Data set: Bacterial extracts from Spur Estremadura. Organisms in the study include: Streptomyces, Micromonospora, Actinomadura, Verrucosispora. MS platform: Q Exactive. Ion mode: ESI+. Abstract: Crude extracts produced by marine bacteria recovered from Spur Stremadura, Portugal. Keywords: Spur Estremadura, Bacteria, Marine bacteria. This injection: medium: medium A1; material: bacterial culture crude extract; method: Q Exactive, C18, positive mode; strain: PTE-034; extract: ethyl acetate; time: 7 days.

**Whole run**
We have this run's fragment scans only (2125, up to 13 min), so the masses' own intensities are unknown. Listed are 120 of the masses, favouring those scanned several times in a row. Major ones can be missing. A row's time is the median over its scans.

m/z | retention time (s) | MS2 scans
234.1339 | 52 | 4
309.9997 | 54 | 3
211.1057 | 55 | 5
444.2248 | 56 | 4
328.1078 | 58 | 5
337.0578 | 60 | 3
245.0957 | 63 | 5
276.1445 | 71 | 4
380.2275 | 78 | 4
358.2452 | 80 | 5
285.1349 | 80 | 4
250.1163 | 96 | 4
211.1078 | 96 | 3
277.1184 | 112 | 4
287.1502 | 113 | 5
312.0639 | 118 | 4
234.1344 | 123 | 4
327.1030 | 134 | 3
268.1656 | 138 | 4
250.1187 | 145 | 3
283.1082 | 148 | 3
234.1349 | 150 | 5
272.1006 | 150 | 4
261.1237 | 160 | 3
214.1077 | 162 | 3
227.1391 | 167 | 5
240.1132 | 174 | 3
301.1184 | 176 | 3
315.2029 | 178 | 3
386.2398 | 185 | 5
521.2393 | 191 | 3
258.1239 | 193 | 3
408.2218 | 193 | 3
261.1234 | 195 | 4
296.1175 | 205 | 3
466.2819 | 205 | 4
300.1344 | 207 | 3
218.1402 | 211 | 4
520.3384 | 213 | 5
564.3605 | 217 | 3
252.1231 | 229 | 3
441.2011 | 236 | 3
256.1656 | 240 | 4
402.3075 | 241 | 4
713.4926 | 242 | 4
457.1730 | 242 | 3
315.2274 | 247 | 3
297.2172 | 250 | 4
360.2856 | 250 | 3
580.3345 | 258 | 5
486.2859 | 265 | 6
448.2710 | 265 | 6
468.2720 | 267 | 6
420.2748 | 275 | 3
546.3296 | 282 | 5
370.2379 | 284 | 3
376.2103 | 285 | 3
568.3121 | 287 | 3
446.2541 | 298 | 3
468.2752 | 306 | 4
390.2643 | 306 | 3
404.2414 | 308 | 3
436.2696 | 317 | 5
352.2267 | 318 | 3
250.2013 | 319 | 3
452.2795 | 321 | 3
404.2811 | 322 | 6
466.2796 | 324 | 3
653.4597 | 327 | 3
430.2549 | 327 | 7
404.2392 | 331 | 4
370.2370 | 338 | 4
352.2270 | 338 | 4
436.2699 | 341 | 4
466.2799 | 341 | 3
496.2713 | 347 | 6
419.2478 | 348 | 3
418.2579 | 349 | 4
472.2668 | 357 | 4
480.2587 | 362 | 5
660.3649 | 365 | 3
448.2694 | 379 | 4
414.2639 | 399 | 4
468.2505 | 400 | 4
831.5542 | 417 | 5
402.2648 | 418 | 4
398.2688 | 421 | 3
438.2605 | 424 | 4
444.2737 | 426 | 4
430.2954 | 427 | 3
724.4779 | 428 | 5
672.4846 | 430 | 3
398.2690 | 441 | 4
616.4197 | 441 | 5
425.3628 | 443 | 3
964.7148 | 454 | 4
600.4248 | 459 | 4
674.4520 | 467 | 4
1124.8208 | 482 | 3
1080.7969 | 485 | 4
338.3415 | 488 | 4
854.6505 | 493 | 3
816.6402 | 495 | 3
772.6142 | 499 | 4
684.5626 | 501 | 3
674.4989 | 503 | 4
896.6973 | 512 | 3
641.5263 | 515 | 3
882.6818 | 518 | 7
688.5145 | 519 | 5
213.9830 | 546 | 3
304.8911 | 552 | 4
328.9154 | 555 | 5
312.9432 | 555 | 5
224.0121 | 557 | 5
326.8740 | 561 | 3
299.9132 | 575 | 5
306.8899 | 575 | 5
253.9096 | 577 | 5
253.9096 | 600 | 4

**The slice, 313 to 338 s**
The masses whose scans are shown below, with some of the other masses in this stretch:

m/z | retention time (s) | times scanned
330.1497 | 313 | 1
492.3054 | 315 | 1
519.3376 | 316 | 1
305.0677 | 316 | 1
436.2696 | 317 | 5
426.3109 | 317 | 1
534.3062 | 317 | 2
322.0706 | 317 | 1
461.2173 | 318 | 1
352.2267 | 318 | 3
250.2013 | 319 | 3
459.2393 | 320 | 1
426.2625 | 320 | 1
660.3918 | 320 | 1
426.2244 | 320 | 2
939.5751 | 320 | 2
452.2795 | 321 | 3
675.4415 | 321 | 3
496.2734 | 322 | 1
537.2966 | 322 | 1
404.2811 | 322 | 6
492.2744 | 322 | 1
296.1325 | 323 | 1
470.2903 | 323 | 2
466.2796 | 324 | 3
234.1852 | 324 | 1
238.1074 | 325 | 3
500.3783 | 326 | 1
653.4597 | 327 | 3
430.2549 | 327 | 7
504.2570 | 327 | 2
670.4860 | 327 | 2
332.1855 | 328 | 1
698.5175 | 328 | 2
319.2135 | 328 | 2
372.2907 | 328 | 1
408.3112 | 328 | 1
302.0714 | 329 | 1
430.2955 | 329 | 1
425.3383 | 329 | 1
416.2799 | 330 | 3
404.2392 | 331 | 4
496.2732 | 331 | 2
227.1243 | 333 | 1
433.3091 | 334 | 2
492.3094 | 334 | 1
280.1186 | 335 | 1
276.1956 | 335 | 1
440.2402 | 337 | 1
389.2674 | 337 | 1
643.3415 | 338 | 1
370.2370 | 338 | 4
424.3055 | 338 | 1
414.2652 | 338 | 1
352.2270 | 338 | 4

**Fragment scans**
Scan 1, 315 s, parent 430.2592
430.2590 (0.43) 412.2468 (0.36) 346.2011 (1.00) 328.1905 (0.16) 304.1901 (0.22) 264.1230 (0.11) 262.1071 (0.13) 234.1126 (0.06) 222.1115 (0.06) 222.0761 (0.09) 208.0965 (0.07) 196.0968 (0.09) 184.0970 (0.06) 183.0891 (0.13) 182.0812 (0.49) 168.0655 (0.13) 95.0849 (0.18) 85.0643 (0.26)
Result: Composition C25H36NO5+; not identified further. (p = 1.00).
Assigned peaks:
85.0643 C5H9O+
95.0849 C7H11+
168.0655 C8H10NO3+
182.0812 C9H12NO3+
183.0891 C9H13NO3+•
184.0970 C9H14NO3+
196.0968 C10H14NO3+
208.0965 C11H14NO3+
222.0761 C11H12NO4+
222.1115 C12H16NO3+
234.1126 C13H16NO3+
262.1071 C14H16NO4+
264.1230 C14H18NO4+
304.1901 C18H26NO3+
328.1905 C20H26NO3+
346.2011 C20H28NO4+ (loss of C5H8O)
412.2468 C25H34NO4+ (loss of H2O)
430.2590 precursor

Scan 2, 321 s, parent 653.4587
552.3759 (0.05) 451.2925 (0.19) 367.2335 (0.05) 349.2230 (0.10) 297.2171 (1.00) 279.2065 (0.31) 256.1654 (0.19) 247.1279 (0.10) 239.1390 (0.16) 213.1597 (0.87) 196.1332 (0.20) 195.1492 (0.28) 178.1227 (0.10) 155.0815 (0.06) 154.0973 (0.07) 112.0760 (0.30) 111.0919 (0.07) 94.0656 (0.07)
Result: By mass alone: 154.0973 C7H12N3O+, 111.0919 C6H11N2+, 94.0656 C6H8N+.

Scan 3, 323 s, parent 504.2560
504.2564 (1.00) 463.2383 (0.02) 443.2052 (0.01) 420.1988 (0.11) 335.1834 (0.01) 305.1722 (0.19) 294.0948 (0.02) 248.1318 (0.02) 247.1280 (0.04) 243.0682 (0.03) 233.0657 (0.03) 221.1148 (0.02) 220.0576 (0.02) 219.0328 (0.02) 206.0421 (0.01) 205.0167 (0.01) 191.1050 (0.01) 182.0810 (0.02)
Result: Tentative composition C25H39NNaO8+. Another ion of the same compound would help confirm this. (p = 0.81).
Assigned peaks:
182.0810 C9H12NO3+
191.1050 C10H16NaO2+
206.0421 C8H9NNaO4+
220.0576 C9H11NNaO4+
221.1148 C11H18NaO3+
233.0657 C9H13O7+
243.0682 C17H9NO+•
294.0948 C12H17NNaO6+
305.1722 C16H26NaO4+
335.1834 C17H28NaO5+
420.1988 C20H31NNaO7+ (loss of C5H8O)
443.2052 C23H32NaO7+ (loss of C2H7NO)
504.2564 precursor

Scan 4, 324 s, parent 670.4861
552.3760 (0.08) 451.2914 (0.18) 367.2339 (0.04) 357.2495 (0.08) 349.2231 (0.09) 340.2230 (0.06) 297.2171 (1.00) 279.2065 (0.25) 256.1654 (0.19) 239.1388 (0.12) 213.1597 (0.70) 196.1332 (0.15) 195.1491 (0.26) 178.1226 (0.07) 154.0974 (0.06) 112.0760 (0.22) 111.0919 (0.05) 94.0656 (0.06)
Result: By mass alone: 154.0974 C7H12N3O+, 94.0656 C6H8N+.

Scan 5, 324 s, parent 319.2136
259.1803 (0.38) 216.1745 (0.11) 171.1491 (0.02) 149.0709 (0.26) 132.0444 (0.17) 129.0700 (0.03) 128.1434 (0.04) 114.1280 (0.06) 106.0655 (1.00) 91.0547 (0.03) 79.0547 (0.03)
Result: Ranked ion formulas (unconfirmed): C17H27N4O2+ 0.59. The first would be C17H26N4O2 as [M+H]+. If C17H27N4O2+: assigned product ions: 259.1803 C16H23N2O+, 216.1745 C15H22N+, 149.0709 C8H9N2O+, 132.0444 C8H6NO+, 128.1434 C8H18N+, 114.1280 C7H16N+, 106.0655 C7H8N+.

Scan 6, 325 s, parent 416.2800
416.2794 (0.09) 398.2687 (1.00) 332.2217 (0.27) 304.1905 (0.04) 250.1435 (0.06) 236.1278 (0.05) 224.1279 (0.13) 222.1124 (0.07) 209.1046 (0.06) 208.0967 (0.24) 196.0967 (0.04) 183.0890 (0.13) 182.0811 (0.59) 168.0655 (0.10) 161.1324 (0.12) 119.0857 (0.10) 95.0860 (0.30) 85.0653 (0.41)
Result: [M+H]+ of C25H37NO4. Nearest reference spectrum Piericidin-A1-CD, CC=C(C)C(O)C(C)C=C(C)C=CCC(C)=CCc1[nH]c(OC)c(OC)c(=O)c1C; the fit is partial, so an isomer is as likely.
Assigned peaks:
119.0857 C9H11+
161.1324 C12H17+
168.0655 C8H10NO3+
182.0811 C9H12NO3+
196.0967 C10H14NO3+
208.0967 C11H14NO3+
222.1124 C12H16NO3+
224.1279 C12H18NO3+
236.1278 C13H18NO3+
250.1435 C14H20NO3+
304.1905 C18H26NO3+
332.2217 C20H30NO3+ (loss of C5H8O)
398.2687 C25H36NO3+ (loss of H2O)
416.2794 precursor

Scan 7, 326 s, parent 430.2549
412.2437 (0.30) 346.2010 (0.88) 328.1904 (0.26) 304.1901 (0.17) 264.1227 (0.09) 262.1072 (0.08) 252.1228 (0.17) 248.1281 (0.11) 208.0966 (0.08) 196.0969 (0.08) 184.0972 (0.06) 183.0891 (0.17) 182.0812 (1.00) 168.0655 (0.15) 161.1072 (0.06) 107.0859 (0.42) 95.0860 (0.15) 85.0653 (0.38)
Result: Ranked ion formulas (unconfirmed): C20H36N3O7+ 0.65. The first would be C20H35N3O7 as [M+H]+. If C20H36N3O7+: peaks explained: 412.2437 C20H34N3O6+, 304.1901 C18H26NO3+, 252.1228 C13H18NO4+, 208.0966 C11H14NO3+, 196.0969 C10H14NO3+, 184.0972 C9H14NO3+, 182.0812 C9H12NO3+, 168.0655 C8H10NO3+, 161.1072 C10H13N2+, 107.0859 C8H11+, 95.0860 C7H11+, 85.0653 C5H9O+. Mass differences fit H2O to 412.2437.

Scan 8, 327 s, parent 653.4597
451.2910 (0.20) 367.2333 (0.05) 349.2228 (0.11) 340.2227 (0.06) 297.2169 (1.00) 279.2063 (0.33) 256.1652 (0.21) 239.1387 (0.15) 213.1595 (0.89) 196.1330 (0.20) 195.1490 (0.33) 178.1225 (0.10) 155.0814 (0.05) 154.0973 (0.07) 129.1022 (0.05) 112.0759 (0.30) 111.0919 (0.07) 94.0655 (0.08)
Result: By mass alone: 154.0973 C7H12N3O+, 111.0919 C6H11N2+, 94.0655 C6H8N+.

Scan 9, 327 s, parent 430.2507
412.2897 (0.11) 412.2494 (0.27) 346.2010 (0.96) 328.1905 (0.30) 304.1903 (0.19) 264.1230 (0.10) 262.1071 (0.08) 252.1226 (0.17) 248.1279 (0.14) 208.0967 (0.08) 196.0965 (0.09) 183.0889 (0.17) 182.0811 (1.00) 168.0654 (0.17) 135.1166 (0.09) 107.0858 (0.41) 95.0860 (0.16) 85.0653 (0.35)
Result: By mass alone: 135.1166 C10H15+, 107.0858 C8H11+, 95.0860 C7H11+, 85.0653 C5H9O+.

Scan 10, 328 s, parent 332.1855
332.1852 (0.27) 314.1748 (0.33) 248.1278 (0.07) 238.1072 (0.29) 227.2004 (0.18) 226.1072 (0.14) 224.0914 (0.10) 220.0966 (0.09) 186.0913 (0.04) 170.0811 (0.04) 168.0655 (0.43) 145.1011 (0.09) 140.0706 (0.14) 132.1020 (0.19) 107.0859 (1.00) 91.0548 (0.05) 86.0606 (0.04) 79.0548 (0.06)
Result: Composition C19H26NO4+; not identified further. (p = 0.99).
Assigned peaks:
79.0548 C6H7+
86.0606 C4H8NO+
91.0548 C7H7+
107.0859 C8H11+
132.1020 C6H14NO2+
140.0706 C7H10NO2+
145.1011 C11H13+
168.0655 C8H10NO3+
170.0811 C8H12NO3+
186.0913 C12H12NO+
220.0966 C12H14NO3+
224.0914 C11H14NO4+
226.1072 C11H16NO4+
238.1072 C12H16NO4+ (loss of C7H10)
248.1278 C14H18NO3+ (loss of C5H8O)
314.1748 C19H24NO3+ (loss of H2O)
332.1852 precursor

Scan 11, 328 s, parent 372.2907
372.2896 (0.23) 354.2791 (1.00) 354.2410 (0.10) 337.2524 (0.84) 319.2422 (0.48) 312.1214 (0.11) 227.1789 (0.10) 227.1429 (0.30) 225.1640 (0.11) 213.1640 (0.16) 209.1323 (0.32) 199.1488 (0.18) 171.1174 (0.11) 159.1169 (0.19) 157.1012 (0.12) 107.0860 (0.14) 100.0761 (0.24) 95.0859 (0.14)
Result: Composition C24H38NO2+; not identified further. (p = 1.00).
Assigned peaks:
95.0859 C7H11+
100.0761 C5H10NO+
107.0860 C8H11+
157.1012 C12H13+
159.1169 C12H15+
171.1174 C13H15+
199.1488 C15H19+
213.1640 C16H21+
225.1640 C17H21+
227.1429 C16H19O+
227.1789 C17H23+
319.2422 C24H31+ (loss of 2 H2O + NH3)
337.2524 C24H33O+ (loss of H2O + NH3)
354.2791 C24H36NO+ (loss of H2O)
372.2896 precursor

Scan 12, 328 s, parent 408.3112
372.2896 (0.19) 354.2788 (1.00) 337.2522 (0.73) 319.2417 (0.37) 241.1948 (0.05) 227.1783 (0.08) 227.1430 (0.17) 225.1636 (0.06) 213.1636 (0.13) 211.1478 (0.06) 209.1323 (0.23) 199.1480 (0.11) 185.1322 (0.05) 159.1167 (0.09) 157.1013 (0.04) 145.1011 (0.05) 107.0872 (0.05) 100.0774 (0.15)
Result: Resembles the [M+H]+ spectrum of glycocholic acid (CC(CCC(=O)NCC(=O)O)C1CCC2C3C(O)CC4CC(O)CCC4(C)C3CC(O)C12C, m/z 466.3163); the precursor differs by -C2H2O2. So [M+H]+ of C24H41NO4. The formula is firmer than the structure.
Assigned peaks:
145.1011 C11H13+
157.1013 C12H13+
159.1167 C12H15+
185.1322 C14H17+
199.1480 C15H19+
209.1323 C16H17+
211.1478 C16H19+
213.1636 C16H21+
319.2417 C24H31+
337.2522 C24H33O+
354.2788 C24H36NO+ (loss of 3 H2O)
372.2896 C24H38NO2+ (loss of 2 H2O)

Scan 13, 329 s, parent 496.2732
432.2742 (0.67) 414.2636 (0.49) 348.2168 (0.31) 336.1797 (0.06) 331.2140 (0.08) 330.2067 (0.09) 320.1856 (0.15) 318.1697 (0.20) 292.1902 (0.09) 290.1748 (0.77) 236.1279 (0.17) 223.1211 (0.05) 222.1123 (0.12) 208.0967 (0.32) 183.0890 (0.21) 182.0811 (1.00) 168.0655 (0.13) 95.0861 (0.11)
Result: Ranked ion formulas (unconfirmed): C26H42NO6S+ 0.50. If C26H42NO6S+: assigned ions: 432.2742 C25H38NO5+, 414.2636 C25H36NO4+, 348.2168 C20H30NO4+, 336.1797 C18H26NO5+, 330.2067 C20H28NO3+, 320.1856 C18H26NO4+, 318.1697 C18H24NO4+, 292.1902 C17H26NO3+, 290.1748 C17H24NO3+, 236.1279 C13H18NO3+, 222.1123 C12H16NO3+, 208.0967 C11H14NO3+, 182.0811 C9H12NO3+, 168.0655 C8H10NO3+, 95.0861 C7H11+.

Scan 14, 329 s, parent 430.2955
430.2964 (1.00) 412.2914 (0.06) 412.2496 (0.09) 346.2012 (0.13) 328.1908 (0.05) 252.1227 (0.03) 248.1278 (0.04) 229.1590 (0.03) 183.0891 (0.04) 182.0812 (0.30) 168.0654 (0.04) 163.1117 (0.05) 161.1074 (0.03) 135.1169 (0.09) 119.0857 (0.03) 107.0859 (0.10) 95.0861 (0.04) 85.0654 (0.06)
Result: Elutes with scan 12, and together they fit one molecule, C24H41NO4, as [M+H]+ there and [M+Na]+ here. Going by this scan only: Tentative composition C26H40NO4+. (p = 0.84).
Assigned peaks:
85.0654 C5H9O+
95.0861 C7H11+
107.0859 C8H11+
119.0857 C9H11+
135.1169 C10H15+
163.1117 C11H15O+
168.0654 C8H10NO3+
182.0812 C9H12NO3+
183.0891 C9H13NO3+•
229.1590 C16H21O+
248.1278 C14H18NO3+
252.1227 C13H18NO4+
328.1908 C20H26NO3+
346.2012 C20H28NO4+ (loss of C6H12)
430.2964 precursor

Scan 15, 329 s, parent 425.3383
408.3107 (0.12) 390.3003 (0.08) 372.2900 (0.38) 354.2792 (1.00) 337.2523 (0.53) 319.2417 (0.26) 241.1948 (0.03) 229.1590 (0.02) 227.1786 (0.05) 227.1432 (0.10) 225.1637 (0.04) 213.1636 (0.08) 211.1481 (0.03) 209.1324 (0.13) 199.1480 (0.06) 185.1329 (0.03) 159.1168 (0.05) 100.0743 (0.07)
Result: Elutes with scan 12, and together they fit one molecule, C24H41NO4, as [M+H]+ there and [M+NH4]+ here. Tentatively CC(CCC(N)=O)C1CCC2C3C(O)CC4CC(O)CCC4(C)C3CC(O)C12C (C24H41NO4, [M+NH4]+). (p = 0.57).
Assigned peaks:
159.1168 C12H15+
199.1480 C15H19+
209.1324 C16H17+
213.1636 C16H21+
227.1432 C16H19O+
227.1786 C17H23+
354.2792 C24H36NO+
372.2900 C24H38NO2+ (loss of 2 H2O + NH3)
390.3003 C24H40NO3+ (loss of H2O + NH3)
408.3107 C24H42NO4+ (loss of NH3)
Structure candidates for C24H41NO4 [M+NH4]+, most likely first:
CC(CCC(N)=O)C1CCC2C3C(O)CC4CC(O)CCC4(C)C3CC(O)C12C (0.57)
not listed (0.43)

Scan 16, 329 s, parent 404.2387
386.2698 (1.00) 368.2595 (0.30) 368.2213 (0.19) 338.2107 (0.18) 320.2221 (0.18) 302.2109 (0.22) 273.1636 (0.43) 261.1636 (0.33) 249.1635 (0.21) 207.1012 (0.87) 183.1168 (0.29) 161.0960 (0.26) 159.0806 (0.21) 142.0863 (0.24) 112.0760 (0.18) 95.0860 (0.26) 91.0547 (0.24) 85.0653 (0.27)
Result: By mass alone: 95.0860 C7H11+, 91.0547 C7H7+, 85.0653 C5H9O+. Commonly read as 91.0547 (benzyl or tropylium), though other structures fit.

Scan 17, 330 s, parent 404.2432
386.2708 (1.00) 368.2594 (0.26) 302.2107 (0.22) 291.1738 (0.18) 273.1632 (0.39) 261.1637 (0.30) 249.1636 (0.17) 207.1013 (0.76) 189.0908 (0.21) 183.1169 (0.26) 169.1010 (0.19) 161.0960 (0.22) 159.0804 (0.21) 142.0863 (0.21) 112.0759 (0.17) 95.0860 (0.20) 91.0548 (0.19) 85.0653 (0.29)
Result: Tentative composition C23H34NO5+. (p = 0.65).
Assigned peaks:
85.0653 C5H9O+
91.0548 C7H7+
95.0860 C7H11+
112.0759 C6H10NO+
142.0863 C7H12NO2+
159.0804 C11H11O+
161.0960 C11H13O+
169.1010 C13H13+
183.1169 C14H15+
189.0908 C12H13O2+
207.1013 C12H15O3+
261.1637 C20H21+
273.1632 C21H21+
291.1738 C21H23O+
302.2107 C19H28NO2+

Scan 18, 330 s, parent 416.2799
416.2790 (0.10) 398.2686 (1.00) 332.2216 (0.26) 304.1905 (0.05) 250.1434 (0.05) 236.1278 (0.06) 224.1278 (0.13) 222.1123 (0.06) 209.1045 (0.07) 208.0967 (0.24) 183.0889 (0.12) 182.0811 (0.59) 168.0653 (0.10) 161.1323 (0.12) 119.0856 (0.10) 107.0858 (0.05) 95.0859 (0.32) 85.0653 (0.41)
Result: C25H37NO4, [M+H]+: Piericidin-A1-CD or an isomer (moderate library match). CC=C(C)C(O)C(C)C=C(C)C=CCC(C)=CCc1[nH]c(OC)c(OC)c(=O)c1C.
Assigned peaks:
107.0858 C8H11+
119.0856 C9H11+
161.1323 C12H17+
168.0653 C8H10NO3+
182.0811 C9H12NO3+
208.0967 C11H14NO3+
222.1123 C12H16NO3+
224.1278 C12H18NO3+
236.1278 C13H18NO3+
250.1434 C14H20NO3+
304.1905 C18H26NO3+
332.2216 C20H30NO3+ (loss of C5H8O)
398.2686 C25H36NO3+ (loss of H2O)
416.2790 precursor

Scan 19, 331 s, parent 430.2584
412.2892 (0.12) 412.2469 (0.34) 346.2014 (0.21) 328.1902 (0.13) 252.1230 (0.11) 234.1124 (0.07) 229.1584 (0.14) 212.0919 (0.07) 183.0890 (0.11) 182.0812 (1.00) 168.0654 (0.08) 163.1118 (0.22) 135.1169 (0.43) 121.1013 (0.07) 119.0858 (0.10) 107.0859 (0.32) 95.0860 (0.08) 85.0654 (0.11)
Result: Composition C25H36NO5+; not identified further. (p = 1.00).
Assigned peaks:
85.0654 C5H9O+
95.0860 C7H11+
107.0859 C8H11+
119.0858 C9H11+
121.1013 C9H13+
135.1169 C10H15+
163.1118 C11H15O+
168.0654 C8H10NO3+
182.0812 C9H12NO3+
183.0890 C9H13NO3+•
212.0919 C10H14NO4+
229.1584 C16H21O+
234.1124 C13H16NO3+
252.1230 C13H18NO4+
328.1902 C20H26NO3+
346.2014 C20H28NO4+ (loss of C5H8O)
412.2469 C25H34NO4+ (loss of H2O)

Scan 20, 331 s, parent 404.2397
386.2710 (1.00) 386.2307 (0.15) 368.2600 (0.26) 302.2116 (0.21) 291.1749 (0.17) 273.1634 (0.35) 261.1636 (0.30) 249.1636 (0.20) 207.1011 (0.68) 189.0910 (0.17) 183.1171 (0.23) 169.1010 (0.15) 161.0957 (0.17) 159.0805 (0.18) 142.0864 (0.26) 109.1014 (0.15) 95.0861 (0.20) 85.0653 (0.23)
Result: Mass differences fit H2O to 386.2307. By mass alone: 169.1010 C13H13+, 109.1014 C8H13+, 95.0861 C7H11+, 85.0653 C5H9O+.

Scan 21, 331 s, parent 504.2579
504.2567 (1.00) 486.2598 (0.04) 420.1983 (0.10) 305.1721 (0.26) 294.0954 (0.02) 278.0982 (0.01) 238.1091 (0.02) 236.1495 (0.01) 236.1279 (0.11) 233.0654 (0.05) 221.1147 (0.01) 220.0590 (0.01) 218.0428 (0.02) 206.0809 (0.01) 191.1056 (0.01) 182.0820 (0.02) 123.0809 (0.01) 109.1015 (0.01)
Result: Tentative composition C25H39NNaO8+. Another ion of the same compound would help confirm this. (p = 0.89).
Assigned peaks:
109.1015 C8H13+
123.0809 C8H11O+
182.0820 C9H12NO3+
191.1056 C10H16NaO2+
206.0809 C11H12NO3+
218.0428 C9H9NNaO4+
220.0590 C9H11NNaO4+
221.1147 C11H18NaO3+
233.0654 C9H13O7+
236.1279 C13H18NO3+
236.1495 C10H22NO5+
238.1091 C12H16NO4+
294.0954 C12H17NNaO6+
305.1721 C16H26NaO4+
420.1983 C20H31NNaO7+ (loss of C5H8O)
504.2567 precursor

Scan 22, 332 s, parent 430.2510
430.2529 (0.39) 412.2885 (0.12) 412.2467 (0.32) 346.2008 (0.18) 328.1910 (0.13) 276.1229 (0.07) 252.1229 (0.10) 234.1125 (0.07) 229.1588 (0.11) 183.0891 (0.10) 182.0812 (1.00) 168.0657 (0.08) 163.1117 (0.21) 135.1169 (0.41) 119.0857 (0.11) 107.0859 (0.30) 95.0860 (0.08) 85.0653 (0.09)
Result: By mass alone: 135.1169 C10H15+, 119.0857 C9H11+, 107.0859 C8H11+, 95.0860 C7H11+, 85.0653 C5H9O+.

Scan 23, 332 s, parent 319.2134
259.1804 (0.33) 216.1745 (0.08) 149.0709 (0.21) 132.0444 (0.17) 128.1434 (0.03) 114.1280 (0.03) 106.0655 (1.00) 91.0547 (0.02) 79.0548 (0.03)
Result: Ranked ion formulas (unconfirmed): C17H27N4O2+ 0.59. The first would be C17H26N4O2 as [M+H]+. If C17H27N4O2+: fragments: 259.1804 C16H23N2O+, 216.1745 C15H22N+, 149.0709 C8H9N2O+, 132.0444 C8H6NO+, 106.0655 C7H8N+.

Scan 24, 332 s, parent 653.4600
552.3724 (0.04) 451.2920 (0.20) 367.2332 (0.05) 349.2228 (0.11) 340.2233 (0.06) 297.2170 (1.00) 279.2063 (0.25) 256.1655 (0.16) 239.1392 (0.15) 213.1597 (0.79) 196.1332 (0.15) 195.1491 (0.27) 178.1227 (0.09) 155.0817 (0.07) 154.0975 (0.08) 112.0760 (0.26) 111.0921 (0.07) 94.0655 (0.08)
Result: By mass alone: 111.0921 C6H11N2+, 94.0655 C6H8N+.

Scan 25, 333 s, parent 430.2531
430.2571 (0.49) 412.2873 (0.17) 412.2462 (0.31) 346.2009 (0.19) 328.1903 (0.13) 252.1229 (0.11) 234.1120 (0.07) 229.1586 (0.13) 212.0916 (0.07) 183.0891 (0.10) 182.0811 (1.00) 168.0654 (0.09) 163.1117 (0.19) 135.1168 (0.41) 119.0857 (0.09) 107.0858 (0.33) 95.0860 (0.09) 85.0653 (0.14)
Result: Ranked ion formulas (unconfirmed): C20H36N3O7+ 0.19. By mass alone: 135.1168 C10H15+, 119.0857 C9H11+, 107.0858 C8H11+, 95.0860 C7H11+, 85.0653 C5H9O+.

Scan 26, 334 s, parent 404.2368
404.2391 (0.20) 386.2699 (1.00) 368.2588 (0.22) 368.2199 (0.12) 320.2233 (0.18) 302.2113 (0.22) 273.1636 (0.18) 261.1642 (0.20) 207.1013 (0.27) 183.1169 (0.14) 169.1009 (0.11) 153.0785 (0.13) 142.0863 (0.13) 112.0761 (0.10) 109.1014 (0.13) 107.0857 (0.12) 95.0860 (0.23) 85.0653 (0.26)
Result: Mass differences fit HCl to 368.2588. By mass alone: 169.1009 C13H13+, 109.1014 C8H13+, 107.0857 C8H11+, 95.0860 C7H11+, 85.0653 C5H9O+.

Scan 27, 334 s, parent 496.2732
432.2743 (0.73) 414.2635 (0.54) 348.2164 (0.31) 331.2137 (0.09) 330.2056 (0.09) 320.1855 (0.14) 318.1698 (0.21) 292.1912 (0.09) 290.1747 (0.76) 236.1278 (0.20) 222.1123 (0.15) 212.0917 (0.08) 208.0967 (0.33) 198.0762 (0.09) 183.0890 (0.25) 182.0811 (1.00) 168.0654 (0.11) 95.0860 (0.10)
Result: Ranked ion formulas (unconfirmed): C26H42NO6S+ 0.60. If C26H42NO6S+: peaks explained: 432.2743 C25H38NO5+, 414.2635 C25H36NO4+, 348.2164 C20H30NO4+, 331.2137 C17H31O6+, 330.2056 C20H28NO3+, 320.1855 C18H26NO4+, 318.1698 C18H24NO4+, 292.1912 C17H26NO3+, 290.1747 C17H24NO3+, 236.1278 C13H18NO3+, 222.1123 C12H16NO3+, 212.0917 C10H14NO4+, 208.0967 C11H14NO3+, 198.0762 C9H12NO4+, 182.0811 C9H12NO3+, 168.0654 C8H10NO3+, 95.0860 C7H11+.

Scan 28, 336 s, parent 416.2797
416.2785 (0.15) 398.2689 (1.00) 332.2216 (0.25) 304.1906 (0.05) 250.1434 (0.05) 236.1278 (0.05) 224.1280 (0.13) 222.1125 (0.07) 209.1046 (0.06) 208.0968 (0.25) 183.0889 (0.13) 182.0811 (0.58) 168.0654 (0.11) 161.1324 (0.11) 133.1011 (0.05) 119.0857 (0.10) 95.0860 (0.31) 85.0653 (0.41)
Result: Level 3: C25H37NO4 | [M+H]+ | Piericidin-A1-CD or isomer | C(=CC(C)=CC(C)C(O)C(C)=CC)CC(C)=CCc1[nH]c(OC)c(OC)c(=O)c1C.
Assigned peaks:
119.0857 C9H11+
133.1011 C10H13+
161.1324 C12H17+
168.0654 C8H10NO3+
182.0811 C9H12NO3+
208.0968 C11H14NO3+
222.1125 C12H16NO3+
224.1280 C12H18NO3+
236.1278 C13H18NO3+
250.1434 C14H20NO3+
304.1906 C18H26NO3+
332.2216 C20H30NO3+ (loss of C5H8O)
398.2689 C25H36NO3+ (loss of H2O)
416.2785 precursor

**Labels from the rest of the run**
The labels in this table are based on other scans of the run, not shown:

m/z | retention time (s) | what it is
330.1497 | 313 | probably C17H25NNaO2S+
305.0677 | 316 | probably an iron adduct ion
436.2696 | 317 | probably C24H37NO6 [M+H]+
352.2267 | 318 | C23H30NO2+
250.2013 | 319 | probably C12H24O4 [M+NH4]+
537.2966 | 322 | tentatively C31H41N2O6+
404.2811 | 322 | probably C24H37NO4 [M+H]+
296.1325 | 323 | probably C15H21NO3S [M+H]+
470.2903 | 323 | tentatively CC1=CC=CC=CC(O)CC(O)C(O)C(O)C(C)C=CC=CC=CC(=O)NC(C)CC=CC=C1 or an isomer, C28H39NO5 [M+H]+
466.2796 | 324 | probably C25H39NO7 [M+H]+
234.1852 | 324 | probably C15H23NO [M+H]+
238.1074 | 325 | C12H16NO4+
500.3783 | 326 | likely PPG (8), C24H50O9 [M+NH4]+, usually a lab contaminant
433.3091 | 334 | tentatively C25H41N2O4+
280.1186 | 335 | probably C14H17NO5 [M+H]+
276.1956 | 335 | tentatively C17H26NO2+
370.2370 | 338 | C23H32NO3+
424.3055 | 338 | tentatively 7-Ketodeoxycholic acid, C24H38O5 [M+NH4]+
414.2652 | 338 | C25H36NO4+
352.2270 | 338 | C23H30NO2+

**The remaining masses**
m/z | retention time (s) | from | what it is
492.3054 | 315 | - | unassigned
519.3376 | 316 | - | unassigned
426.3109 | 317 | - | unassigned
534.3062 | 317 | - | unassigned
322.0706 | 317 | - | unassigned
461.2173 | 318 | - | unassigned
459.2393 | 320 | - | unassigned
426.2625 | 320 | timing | probably [M+Na]+ of the molecule that gives 404.2811 (C24H37NO4)
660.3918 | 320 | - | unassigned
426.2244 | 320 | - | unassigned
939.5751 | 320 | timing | probably [2M+H]+ of the molecule that gives 470.2903 (C28H39NO5)
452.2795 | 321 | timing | probably [M+H-H2O]+ of the molecule that gives 470.2903 (C28H39NO5)
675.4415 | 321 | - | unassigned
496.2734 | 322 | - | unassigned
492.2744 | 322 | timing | probably [M+Na]+ of the molecule that gives 470.2903 (C28H39NO5)
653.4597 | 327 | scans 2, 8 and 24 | unassigned
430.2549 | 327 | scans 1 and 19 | C25H36NO5+
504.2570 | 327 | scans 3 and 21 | tentatively C25H39NNaO8+
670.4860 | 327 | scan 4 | unassigned
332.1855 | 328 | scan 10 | C19H26NO4+
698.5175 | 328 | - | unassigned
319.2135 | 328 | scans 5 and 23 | unassigned
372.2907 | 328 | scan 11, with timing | probably [M+H-2H2O]+ of the molecule that gives 425.3383 (C24H41NO4)
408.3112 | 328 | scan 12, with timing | probably [M+H]+ of the molecule that gives 425.3383 (C24H41NO4)
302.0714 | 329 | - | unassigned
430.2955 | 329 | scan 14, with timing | tentatively C26H40NO4+, though it may just be [M+Na]+ of the molecule that gives 425.3383 (C24H41NO4)
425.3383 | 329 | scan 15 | tentatively CC(CCC(N)=O)C1CCC2C3C(O)CC4CC(O)CCC4(C)C3CC(O)C12C, C24H41NO4 [M+NH4]+
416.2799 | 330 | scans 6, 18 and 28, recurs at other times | tentatively Piericidin-A1-CD or an isomer, C25H37NO4 [M+H]+ (perhaps background, or a peak's tail)
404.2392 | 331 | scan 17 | tentatively C23H34NO5+
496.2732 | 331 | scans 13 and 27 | unassigned
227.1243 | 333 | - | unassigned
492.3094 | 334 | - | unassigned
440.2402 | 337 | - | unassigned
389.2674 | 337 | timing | probably [M+H-H2O]+ of the molecule that gives 424.3055 (tentatively 7-Ketodeoxycholic acid)
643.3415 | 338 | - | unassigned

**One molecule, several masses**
- At 322 s, 2 masses probably come from one molecule, C24H37NO4: 404.2811 [M+H]+ and 426.2625 [M+Na]+.
- At 323 s, 4 masses probably come from one molecule, tentatively CC1=CC=CC=CC(O)CC(O)C(O)C(O)C(C)C=CC=CC=CC(=O)NC(C)CC=CC=C1 or an isomer (C28H39NO5): 470.2903 [M+H]+, 492.2744 [M+Na]+, 452.2795 [M+H-H2O]+ and 939.5751 [2M+H]+.
- At 329 s, 3 masses probably come from one molecule, tentatively CC(CCC(N)=O)C1CCC2C3C(O)CC4CC(O)CCC4(C)C3CC(O)C12C (C24H41NO4): 425.3383 [M+NH4]+, 408.3112 [M+H]+ and 372.2907 [M+H-2H2O]+.
- At 338 s, 2 masses probably come from one molecule, tentatively 7-Ketodeoxycholic acid (C24H38O5): 424.3055 [M+NH4]+ and 389.2674 [M+H-H2O]+.